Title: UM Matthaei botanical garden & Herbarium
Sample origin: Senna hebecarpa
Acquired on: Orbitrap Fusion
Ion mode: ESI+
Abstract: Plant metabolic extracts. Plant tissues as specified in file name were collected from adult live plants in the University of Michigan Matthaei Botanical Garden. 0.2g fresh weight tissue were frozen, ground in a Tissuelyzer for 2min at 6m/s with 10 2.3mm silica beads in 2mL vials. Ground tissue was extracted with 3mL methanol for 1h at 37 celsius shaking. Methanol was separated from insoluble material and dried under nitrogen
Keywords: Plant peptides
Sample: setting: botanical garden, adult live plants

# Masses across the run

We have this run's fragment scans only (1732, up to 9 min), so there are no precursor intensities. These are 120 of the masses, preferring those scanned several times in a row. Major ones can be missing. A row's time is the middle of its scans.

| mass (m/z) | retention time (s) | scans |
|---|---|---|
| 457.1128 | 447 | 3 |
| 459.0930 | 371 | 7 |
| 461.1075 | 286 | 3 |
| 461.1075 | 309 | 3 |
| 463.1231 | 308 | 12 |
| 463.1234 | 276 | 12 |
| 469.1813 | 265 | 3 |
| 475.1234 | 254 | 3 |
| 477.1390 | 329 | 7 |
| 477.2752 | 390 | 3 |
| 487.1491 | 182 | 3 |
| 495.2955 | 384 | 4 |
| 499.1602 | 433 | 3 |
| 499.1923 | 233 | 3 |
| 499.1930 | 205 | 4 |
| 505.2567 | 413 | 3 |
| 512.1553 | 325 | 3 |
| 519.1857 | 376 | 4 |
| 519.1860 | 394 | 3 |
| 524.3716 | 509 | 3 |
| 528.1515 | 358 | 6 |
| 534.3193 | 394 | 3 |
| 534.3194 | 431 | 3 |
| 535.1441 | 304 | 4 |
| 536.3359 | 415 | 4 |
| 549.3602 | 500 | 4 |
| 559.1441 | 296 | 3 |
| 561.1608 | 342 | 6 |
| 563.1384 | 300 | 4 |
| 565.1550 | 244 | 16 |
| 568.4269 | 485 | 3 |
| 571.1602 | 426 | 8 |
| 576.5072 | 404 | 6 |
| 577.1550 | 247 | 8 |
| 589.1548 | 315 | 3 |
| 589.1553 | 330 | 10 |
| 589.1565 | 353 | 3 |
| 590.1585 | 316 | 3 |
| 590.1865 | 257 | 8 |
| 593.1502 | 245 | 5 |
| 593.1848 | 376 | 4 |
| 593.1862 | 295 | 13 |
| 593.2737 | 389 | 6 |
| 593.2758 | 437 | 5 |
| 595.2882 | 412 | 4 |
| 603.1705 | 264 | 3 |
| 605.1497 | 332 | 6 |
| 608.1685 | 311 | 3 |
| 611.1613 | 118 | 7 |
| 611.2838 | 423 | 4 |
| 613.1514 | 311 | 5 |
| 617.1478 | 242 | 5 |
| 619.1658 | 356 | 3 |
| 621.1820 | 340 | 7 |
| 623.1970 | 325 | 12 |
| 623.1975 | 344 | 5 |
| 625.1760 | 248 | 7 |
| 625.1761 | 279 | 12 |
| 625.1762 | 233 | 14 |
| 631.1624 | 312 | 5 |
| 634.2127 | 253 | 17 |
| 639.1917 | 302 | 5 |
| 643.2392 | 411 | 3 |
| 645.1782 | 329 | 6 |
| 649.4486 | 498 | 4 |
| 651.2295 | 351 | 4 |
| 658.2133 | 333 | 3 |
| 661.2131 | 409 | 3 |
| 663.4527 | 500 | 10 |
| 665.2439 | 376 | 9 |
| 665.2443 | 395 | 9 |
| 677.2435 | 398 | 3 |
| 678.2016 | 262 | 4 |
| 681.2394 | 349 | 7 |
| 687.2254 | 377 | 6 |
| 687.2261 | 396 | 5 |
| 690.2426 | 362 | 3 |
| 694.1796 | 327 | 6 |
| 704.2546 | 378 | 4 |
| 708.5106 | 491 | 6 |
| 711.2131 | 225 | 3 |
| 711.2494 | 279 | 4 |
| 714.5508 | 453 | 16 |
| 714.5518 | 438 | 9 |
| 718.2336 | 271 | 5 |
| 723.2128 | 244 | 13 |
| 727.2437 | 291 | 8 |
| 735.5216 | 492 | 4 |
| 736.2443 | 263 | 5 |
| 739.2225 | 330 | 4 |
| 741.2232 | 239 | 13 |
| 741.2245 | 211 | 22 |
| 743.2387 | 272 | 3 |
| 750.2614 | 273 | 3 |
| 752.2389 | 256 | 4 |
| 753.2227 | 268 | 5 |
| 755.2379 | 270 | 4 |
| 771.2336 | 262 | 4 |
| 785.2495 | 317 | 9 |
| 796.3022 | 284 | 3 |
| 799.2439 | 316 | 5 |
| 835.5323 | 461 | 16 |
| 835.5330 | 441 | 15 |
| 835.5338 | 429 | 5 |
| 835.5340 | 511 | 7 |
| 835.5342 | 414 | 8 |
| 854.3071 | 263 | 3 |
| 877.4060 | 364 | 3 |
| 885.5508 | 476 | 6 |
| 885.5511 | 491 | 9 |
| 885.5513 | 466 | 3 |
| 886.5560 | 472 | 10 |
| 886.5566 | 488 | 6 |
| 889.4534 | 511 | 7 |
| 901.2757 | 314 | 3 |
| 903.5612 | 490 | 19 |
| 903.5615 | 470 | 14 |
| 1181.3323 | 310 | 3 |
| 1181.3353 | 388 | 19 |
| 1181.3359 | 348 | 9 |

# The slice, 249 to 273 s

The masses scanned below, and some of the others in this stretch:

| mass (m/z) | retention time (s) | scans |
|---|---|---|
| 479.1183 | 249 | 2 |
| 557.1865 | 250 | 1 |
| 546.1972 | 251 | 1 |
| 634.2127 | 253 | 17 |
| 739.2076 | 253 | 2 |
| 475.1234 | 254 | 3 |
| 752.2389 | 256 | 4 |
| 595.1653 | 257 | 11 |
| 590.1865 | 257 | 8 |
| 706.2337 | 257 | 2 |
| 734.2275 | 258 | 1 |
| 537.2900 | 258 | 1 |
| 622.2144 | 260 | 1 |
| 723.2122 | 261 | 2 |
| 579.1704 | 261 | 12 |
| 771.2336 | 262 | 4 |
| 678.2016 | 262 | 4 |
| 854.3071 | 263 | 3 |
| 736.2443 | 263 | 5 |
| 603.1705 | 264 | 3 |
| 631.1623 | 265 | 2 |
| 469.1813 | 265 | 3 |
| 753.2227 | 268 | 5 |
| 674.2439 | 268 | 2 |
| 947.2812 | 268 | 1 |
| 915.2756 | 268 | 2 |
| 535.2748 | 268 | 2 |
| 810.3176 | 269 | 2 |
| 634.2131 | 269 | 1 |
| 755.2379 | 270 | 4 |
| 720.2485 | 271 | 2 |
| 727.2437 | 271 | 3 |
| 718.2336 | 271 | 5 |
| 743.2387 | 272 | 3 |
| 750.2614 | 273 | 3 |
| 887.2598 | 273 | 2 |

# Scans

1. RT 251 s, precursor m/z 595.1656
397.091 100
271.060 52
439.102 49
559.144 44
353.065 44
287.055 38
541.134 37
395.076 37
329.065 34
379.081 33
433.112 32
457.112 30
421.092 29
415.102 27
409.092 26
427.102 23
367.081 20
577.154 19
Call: Assigned product ions: 559.144 C27H27O13+, 397.091 C21H17O8+, 353.065 C19H13O7+, 271.060 C15H11O5+. Ion formula C27H31O15+; adduct and structure open.

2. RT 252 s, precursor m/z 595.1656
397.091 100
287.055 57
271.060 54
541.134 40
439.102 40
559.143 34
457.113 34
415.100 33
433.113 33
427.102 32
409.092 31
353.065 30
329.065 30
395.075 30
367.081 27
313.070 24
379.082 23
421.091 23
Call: Fragments: 559.143 C27H27O13+, 541.134 C27H25O12+, 457.113 C23H21O10+, 397.091 C21H17O8+, 287.055 C15H11O6+, 271.060 C15H11O5+. Ion formula C27H31O15+; adduct and structure open.

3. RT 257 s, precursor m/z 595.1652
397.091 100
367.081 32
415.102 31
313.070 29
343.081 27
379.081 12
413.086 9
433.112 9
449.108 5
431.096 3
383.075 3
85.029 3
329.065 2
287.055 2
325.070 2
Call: Fragments: 397.091 C21H17O8+, 367.081 C20H15O7+. Level 3: C27H30O15 | [M+H]+ | Saponarin or isomer | c1c(OC2OC(CO)C(O)C(O)C2O)c(C2OC(CO)C(O)C(O)C2O)c(O)c2c(=O)cc(-c3ccc(O)cc3)oc12

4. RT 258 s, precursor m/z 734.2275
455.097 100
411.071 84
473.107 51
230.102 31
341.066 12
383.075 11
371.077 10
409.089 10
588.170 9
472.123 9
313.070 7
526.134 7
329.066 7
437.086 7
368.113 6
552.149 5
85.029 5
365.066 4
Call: Small ions: 85.029 C4H5O2+. Ranked ion formulas (unconfirmed): C32H41NNaO17+, score 0.38; C34H40NO17+, score 0.23.

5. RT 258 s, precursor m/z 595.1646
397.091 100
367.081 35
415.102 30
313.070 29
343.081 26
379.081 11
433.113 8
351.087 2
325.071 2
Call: Level 3: C27H30O15 | [M+H]+ | Saponarin or isomer | OCC1OC(c2c(OC3OC(CO)C(O)C(O)C3O)cc3oc(-c4ccc(O)cc4)cc(=O)c3c2O)C(O)C(O)C1O

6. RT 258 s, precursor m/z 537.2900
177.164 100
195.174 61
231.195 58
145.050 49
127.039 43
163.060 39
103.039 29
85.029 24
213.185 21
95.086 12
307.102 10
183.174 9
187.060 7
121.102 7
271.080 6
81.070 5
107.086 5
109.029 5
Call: Assigned ions: 231.195 C13H27O3+, 195.174 C13H23O+, 177.164 C13H21+, 145.050 C6H9O4+. Ion formula C25H45O12+; adduct and structure open.

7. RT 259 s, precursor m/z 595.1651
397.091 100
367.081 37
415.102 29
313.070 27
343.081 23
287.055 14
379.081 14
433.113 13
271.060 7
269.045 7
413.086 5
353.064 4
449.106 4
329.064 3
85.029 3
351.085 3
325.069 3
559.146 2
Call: Peaks explained: 397.091 C21H17O8+, 367.081 C20H15O7+. Formula C27H30O15, ion [M+H]+. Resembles Saponarin (O=c1cc(-c2ccc(O)cc2)oc2cc(OC3OC(CO)C(O)C(O)C3O)c(C3OC(CO)C(O)C(O)C3O)c(O)c12) but not peak for peak; possibly an isomer. Ambiguous: Vitexin 2''-O-beta-D-glucoside (O=c1cc(-c2ccc(O)cc2)oc2c(C3OC(CO)C(O)C(O)C3OC3OC(CO)C(O)C(O)C3O)c(O)cc(O)c12) fits too.

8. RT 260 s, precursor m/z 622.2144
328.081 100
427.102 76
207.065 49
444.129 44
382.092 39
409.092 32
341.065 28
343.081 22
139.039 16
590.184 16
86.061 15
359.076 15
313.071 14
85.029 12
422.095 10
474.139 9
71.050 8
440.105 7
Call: Fragments: 427.102 C22H19O9+, 328.081 C17H14NO6+, 207.065 C11H11O4+. Ion C29H36NO14+, likely [M+H]+ of C29H35NO14; structure open.

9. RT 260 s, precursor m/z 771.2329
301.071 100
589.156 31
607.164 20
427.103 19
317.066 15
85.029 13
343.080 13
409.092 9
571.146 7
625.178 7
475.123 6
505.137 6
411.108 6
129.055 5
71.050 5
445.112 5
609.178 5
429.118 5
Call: Assigned product ions: 589.156 C28H29O14+, 301.071 C16H13O6+. Ion C34H43O20+, likely [M+H]+ of C34H42O20; structure open.

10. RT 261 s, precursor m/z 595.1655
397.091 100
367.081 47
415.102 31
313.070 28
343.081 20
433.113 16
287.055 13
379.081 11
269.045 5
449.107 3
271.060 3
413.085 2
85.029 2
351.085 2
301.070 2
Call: Assigned ions: 415.102 C21H19O9+, 397.091 C21H17O8+, 367.081 C20H15O7+. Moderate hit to Saponarin, O=c1cc(-c2ccc(O)cc2)oc2cc(OC3OC(CO)C(O)C(O)C3O)c(C3OC(CO)C(O)C(O)C3O)c(O)c12; C27H30O15 as [M+H]+. The formula is firmer than the structure. The spectrum does not separate it from Vitexin 2''-O-beta-D-glucoside (O=c1cc(-c2ccc(O)cc2)oc2c(C3OC(CO)C(O)C(O)C3OC3OC(CO)C(O)C(O)C3O)c(O)cc(O)c12).

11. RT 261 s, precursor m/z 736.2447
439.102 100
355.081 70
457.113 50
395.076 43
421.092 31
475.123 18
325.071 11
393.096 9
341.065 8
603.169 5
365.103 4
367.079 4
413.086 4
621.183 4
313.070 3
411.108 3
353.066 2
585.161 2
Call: Assigned ions: 457.113 C23H21O10+, 439.102 C23H19O9+, 355.081 C19H15O7+. Best ion formula, uncertain: C34H42NO17+.

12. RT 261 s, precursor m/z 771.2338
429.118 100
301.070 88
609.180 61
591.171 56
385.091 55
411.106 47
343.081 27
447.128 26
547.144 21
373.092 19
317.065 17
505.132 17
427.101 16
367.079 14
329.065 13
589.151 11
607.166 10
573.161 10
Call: Peaks explained: 609.180 C28H33O15+, 591.171 C28H31O14+, 429.118 C22H21O9+, 411.106 C22H19O8+, 385.091 C20H17O8+, 301.070 C16H13O6+. Ion C34H43O20+, likely [M+H]+ of C34H42O20; structure open.

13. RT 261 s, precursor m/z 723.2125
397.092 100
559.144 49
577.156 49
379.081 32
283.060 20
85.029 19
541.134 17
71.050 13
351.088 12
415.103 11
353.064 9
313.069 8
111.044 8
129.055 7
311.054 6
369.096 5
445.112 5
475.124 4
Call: Fragments: 559.144 C27H27O13+, 397.092 C21H17O8+. Ion C33H39O18+, likely [M+H]+ of C33H38O18; structure open.

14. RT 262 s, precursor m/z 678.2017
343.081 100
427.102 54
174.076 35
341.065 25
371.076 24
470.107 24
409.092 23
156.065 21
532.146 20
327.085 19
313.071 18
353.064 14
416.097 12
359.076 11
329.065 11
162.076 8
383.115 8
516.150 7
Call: Mass differences fit C6H10O4 to 532.146.

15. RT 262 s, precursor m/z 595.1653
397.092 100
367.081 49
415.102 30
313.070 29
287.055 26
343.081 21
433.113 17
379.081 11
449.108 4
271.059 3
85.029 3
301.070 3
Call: Assigned product ions: 397.092 C21H17O8+, 367.081 C20H15O7+. Level 3: C27H30O15 | [M+H]+ | Saponarin or isomer | O=c1cc(-c2ccc(O)cc2)oc2cc(OC3OC(CO)C(O)C(O)C3O)c(C3OC(CO)C(O)C(O)C3O)c(O)c12 Ambiguous: Vitexin 2''-O-beta-D-glucoside (O=c1cc(-c2ccc(O)cc2)oc2c(C3OC(CO)C(O)C(O)C3OC3OC(CO)C(O)C(O)C3O)c(O)cc(O)c12) fits too.

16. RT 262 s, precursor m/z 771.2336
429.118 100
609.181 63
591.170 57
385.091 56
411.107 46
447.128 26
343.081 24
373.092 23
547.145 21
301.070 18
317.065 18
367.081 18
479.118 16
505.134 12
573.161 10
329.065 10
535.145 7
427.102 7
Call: Assigned product ions: 609.181 C28H33O15+, 591.170 C28H31O14+, 429.118 C22H21O9+. Ion C34H43O20+, likely [M+H]+ of C34H42O20; structure open.

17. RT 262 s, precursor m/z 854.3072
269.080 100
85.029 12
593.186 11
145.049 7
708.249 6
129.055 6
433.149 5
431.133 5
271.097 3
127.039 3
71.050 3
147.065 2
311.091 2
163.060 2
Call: Assigned ions: 593.186 C28H33O14+, 269.080 C16H13O4+, 85.029 C4H5O2+. Best ion formula, uncertain: C39H52NO20+.

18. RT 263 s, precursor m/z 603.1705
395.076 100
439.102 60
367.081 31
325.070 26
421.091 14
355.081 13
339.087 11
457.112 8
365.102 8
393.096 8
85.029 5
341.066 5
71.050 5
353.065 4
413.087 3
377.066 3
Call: Peaks explained: 439.102 C23H19O9+, 395.076 C21H15O8+, 367.081 C20H15O7+, 325.070 C18H13O6+. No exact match. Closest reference: Cassiaoccidentalin A, CC1OC(c2c(O)cc3oc(-c4ccc(O)cc4)cc(=O)c3c2O)C(OC2OC(C)C(O)C(O)C2O)C(=O)C1O ([M+H]+ 561.1603), shifted by +42.0106 (+C2H2O). Formula C29H30O14, [M+H]+. The link is tentative.

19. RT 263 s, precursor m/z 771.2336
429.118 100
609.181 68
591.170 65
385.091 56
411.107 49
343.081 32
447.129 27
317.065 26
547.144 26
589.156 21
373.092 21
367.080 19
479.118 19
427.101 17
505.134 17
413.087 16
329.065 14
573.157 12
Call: Assigned ions: 609.181 C28H33O15+, 429.118 C22H21O9+. Ion C34H43O20+, likely [M+H]+ of C34H42O20; structure open.

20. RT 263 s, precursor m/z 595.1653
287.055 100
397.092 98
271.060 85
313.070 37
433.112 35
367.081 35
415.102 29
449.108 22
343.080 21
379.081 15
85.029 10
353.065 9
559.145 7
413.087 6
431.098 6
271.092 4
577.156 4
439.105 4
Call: Assigned ions: 433.112 C21H21O10+, 397.092 C21H17O8+, 367.081 C20H15O7+, 313.070 C17H13O6+, 287.055 C15H11O6+, 271.060 C15H11O5+. Ion formula C27H31O15+; adduct and structure open.

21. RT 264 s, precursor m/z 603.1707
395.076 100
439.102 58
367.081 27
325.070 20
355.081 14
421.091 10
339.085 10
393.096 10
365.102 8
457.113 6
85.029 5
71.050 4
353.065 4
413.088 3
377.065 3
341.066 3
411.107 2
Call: Fragment formulas: 439.102 C23H19O9+, 395.076 C21H15O8+. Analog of Cassiaoccidentalin A (CC1OC(c2c(O)cc3oc(-c4ccc(O)cc4)cc(=O)c3c2O)C(OC2OC(C)C(O)C(O)C2O)C(=O)C1O); mass difference +42.0106, +C2H2O. That gives C29H30O14 ([M+H]+). The formula is firmer than the structure.

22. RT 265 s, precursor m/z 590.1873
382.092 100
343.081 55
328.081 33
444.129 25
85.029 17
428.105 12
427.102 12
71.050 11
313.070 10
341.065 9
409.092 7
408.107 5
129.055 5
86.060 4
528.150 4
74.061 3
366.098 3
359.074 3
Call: Mass differences fit C6H10O4 to 444.129. Assigned product ions: 382.092 C20H16NO7+, 343.081 C18H15O7+. Best ion formula, uncertain: C28H32NO13+.

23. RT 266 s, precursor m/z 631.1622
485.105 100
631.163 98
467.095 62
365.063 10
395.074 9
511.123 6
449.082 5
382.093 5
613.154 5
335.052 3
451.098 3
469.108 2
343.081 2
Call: Mass differences fit C6H10O4 to 485.105. [M+Na]+ of C28H32O15; a weak lead is COc1cc(-c2cc(=O)c3c(O)c(C4OC(CO)C(O)C(O)C4OC4OC(C)C(O)C(O)C4O)c(O)cc3o2)ccc1O or something close to it.
Structure candidates for C28H32O15 [M+Na]+, most likely first: COc1cc(-c2cc(=O)c3c(O)c(C4OC(CO)C(O)C(O)C4OC4OC(C)C(O)C(O)C4O)c(O)cc3o2)ccc1O (10%); not listed (90%)

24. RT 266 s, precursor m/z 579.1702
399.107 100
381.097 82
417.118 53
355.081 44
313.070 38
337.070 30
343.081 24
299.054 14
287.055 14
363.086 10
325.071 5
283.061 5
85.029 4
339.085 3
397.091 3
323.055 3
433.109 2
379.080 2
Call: Mass differences fit C6H10O5 to 417.118, C6H12O6 to 399.107. Assigned ions: 417.118 C21H21O9+, 399.107 C21H19O8+, 381.097 C21H17O7+, 355.081 C19H15O7+, 337.070 C19H13O6+, 313.070 C17H13O6+. [M+H]+ of C27H30O14; a weak lead is Farobin a, CC1OC(c2c(OC3OC(CO)C(O)C(O)C3O)cc3oc(-c4ccc(O)c(O)c4)cc(=O)c3c2O)CC(O)C1O or something close to it.

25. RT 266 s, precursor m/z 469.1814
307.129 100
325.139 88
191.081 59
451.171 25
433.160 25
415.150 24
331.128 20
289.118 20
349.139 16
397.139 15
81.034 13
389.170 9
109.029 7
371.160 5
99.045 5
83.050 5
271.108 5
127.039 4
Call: Mass differences fit H2O to 451.171, 2 H2O to 433.160, 3 H2O to 415.150, C6H10O5 to 307.129. Fragments: 451.171 C21H27N2O9+, 433.160 C21H25N2O8+, 415.150 C21H23N2O7+, 325.139 C15H21N2O6+, 307.129 C15H19N2O5+, 191.081 C10H11N2O2+. Best ion formula, uncertain: C21H29N2O10+.

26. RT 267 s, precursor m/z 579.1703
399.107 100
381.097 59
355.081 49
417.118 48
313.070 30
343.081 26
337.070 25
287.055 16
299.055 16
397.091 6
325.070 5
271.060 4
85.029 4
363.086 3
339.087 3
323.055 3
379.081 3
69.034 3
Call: Mass differences fit C6H10O5 to 417.118, C6H12O6 to 399.107. Assigned product ions: 417.118 C21H21O9+, 399.107 C21H19O8+, 381.097 C21H17O7+, 355.081 C19H15O7+, 343.081 C18H15O7+, 313.070 C17H13O6+. [M+H]+ of C27H30O14; a weak lead is Farobin a, CC1OC(c2c(OC3OC(CO)C(O)C(O)C3O)cc3oc(-c4ccc(O)c(O)c4)cc(=O)c3c2O)CC(O)C1O or something close to it.

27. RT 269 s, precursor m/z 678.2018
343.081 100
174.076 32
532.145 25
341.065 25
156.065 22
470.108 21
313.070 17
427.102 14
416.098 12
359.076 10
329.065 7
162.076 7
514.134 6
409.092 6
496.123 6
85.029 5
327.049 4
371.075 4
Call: Mass differences fit C6H10O4 to 532.145. Ranked ion formulas (unconfirmed): C31H36NO16+, score 0.79. The first would be C31H32O16 as [M+NH4]+. Under C31H36NO16+: peaks explained: 343.081 C18H15O7+, 174.076 C7H12NO4+.

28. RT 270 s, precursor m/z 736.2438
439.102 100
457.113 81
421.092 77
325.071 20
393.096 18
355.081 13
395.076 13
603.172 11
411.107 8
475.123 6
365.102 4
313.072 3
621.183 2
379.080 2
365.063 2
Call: Fragment formulas: 457.113 C23H21O10+, 439.102 C23H19O9+. Best ion formula, uncertain: C34H42NO17+.

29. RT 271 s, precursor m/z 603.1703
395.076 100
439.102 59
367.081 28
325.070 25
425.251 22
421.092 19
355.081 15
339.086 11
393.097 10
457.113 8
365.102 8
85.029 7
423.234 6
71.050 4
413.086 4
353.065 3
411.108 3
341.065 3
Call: Fragment formulas: 439.102 C23H19O9+, 395.076 C21H15O8+. Ion formula C29H31O14+; adduct and structure open.

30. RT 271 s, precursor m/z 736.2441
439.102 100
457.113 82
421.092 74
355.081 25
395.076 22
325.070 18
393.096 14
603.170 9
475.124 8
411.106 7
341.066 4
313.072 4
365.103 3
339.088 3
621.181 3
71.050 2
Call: Fragment formulas: 457.113 C23H21O10+, 439.102 C23H19O9+. Best ion formula, uncertain: C34H42NO17+.

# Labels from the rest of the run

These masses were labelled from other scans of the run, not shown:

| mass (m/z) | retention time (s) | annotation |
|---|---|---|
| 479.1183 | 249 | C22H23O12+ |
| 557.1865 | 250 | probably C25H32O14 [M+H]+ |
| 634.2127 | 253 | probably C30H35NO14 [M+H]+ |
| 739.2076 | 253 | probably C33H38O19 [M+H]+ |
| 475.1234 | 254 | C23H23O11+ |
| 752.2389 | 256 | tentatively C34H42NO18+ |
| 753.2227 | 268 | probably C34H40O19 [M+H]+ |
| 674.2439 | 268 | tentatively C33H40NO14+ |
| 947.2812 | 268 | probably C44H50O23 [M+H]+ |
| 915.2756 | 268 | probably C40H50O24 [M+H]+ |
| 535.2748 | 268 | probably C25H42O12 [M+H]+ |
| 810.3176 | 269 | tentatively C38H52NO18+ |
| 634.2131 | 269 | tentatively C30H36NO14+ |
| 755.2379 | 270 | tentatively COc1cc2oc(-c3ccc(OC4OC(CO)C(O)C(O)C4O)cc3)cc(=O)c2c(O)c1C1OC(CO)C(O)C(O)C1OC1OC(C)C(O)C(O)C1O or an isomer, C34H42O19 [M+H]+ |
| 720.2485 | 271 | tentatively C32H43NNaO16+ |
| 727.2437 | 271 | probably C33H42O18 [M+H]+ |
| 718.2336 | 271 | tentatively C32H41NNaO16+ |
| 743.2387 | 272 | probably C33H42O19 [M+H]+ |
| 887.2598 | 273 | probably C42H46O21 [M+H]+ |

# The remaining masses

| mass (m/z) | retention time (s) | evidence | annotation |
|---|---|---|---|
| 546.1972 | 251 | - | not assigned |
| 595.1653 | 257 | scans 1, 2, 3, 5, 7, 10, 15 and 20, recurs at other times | tentatively Saponarin or an isomer, C27H30O15 [M+H]+ (perhaps background, or a peak's tail) |
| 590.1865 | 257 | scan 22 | tentatively C28H32NO13+ |
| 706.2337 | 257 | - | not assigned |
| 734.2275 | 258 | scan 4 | not assigned |
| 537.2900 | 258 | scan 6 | C25H45O12+ |
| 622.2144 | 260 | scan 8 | probably C29H35NO14 [M+H]+ |
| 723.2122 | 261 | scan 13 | probably C33H38O18 [M+H]+ |
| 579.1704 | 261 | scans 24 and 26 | tentatively Farobin a or an isomer, C27H30O14 [M+H]+ |
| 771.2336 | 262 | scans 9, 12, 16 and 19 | probably C34H42O20 [M+H]+ |
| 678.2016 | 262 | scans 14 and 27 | not assigned |
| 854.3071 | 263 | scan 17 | tentatively C39H52NO20+ |
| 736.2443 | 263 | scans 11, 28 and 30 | tentatively C34H42NO17+ |
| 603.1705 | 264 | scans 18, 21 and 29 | probably C29H30O14 [M+H]+ |
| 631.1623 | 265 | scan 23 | tentatively COc1cc(-c2cc(=O)c3c(O)c(C4OC(CO)C(O)C(O)C4OC4OC(C)C(O)C(O)C4O)c(O)cc3o2)ccc1O or an isomer, C28H32O15 [M+Na]+ |
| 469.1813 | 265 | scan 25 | tentatively C21H29N2O10+ |
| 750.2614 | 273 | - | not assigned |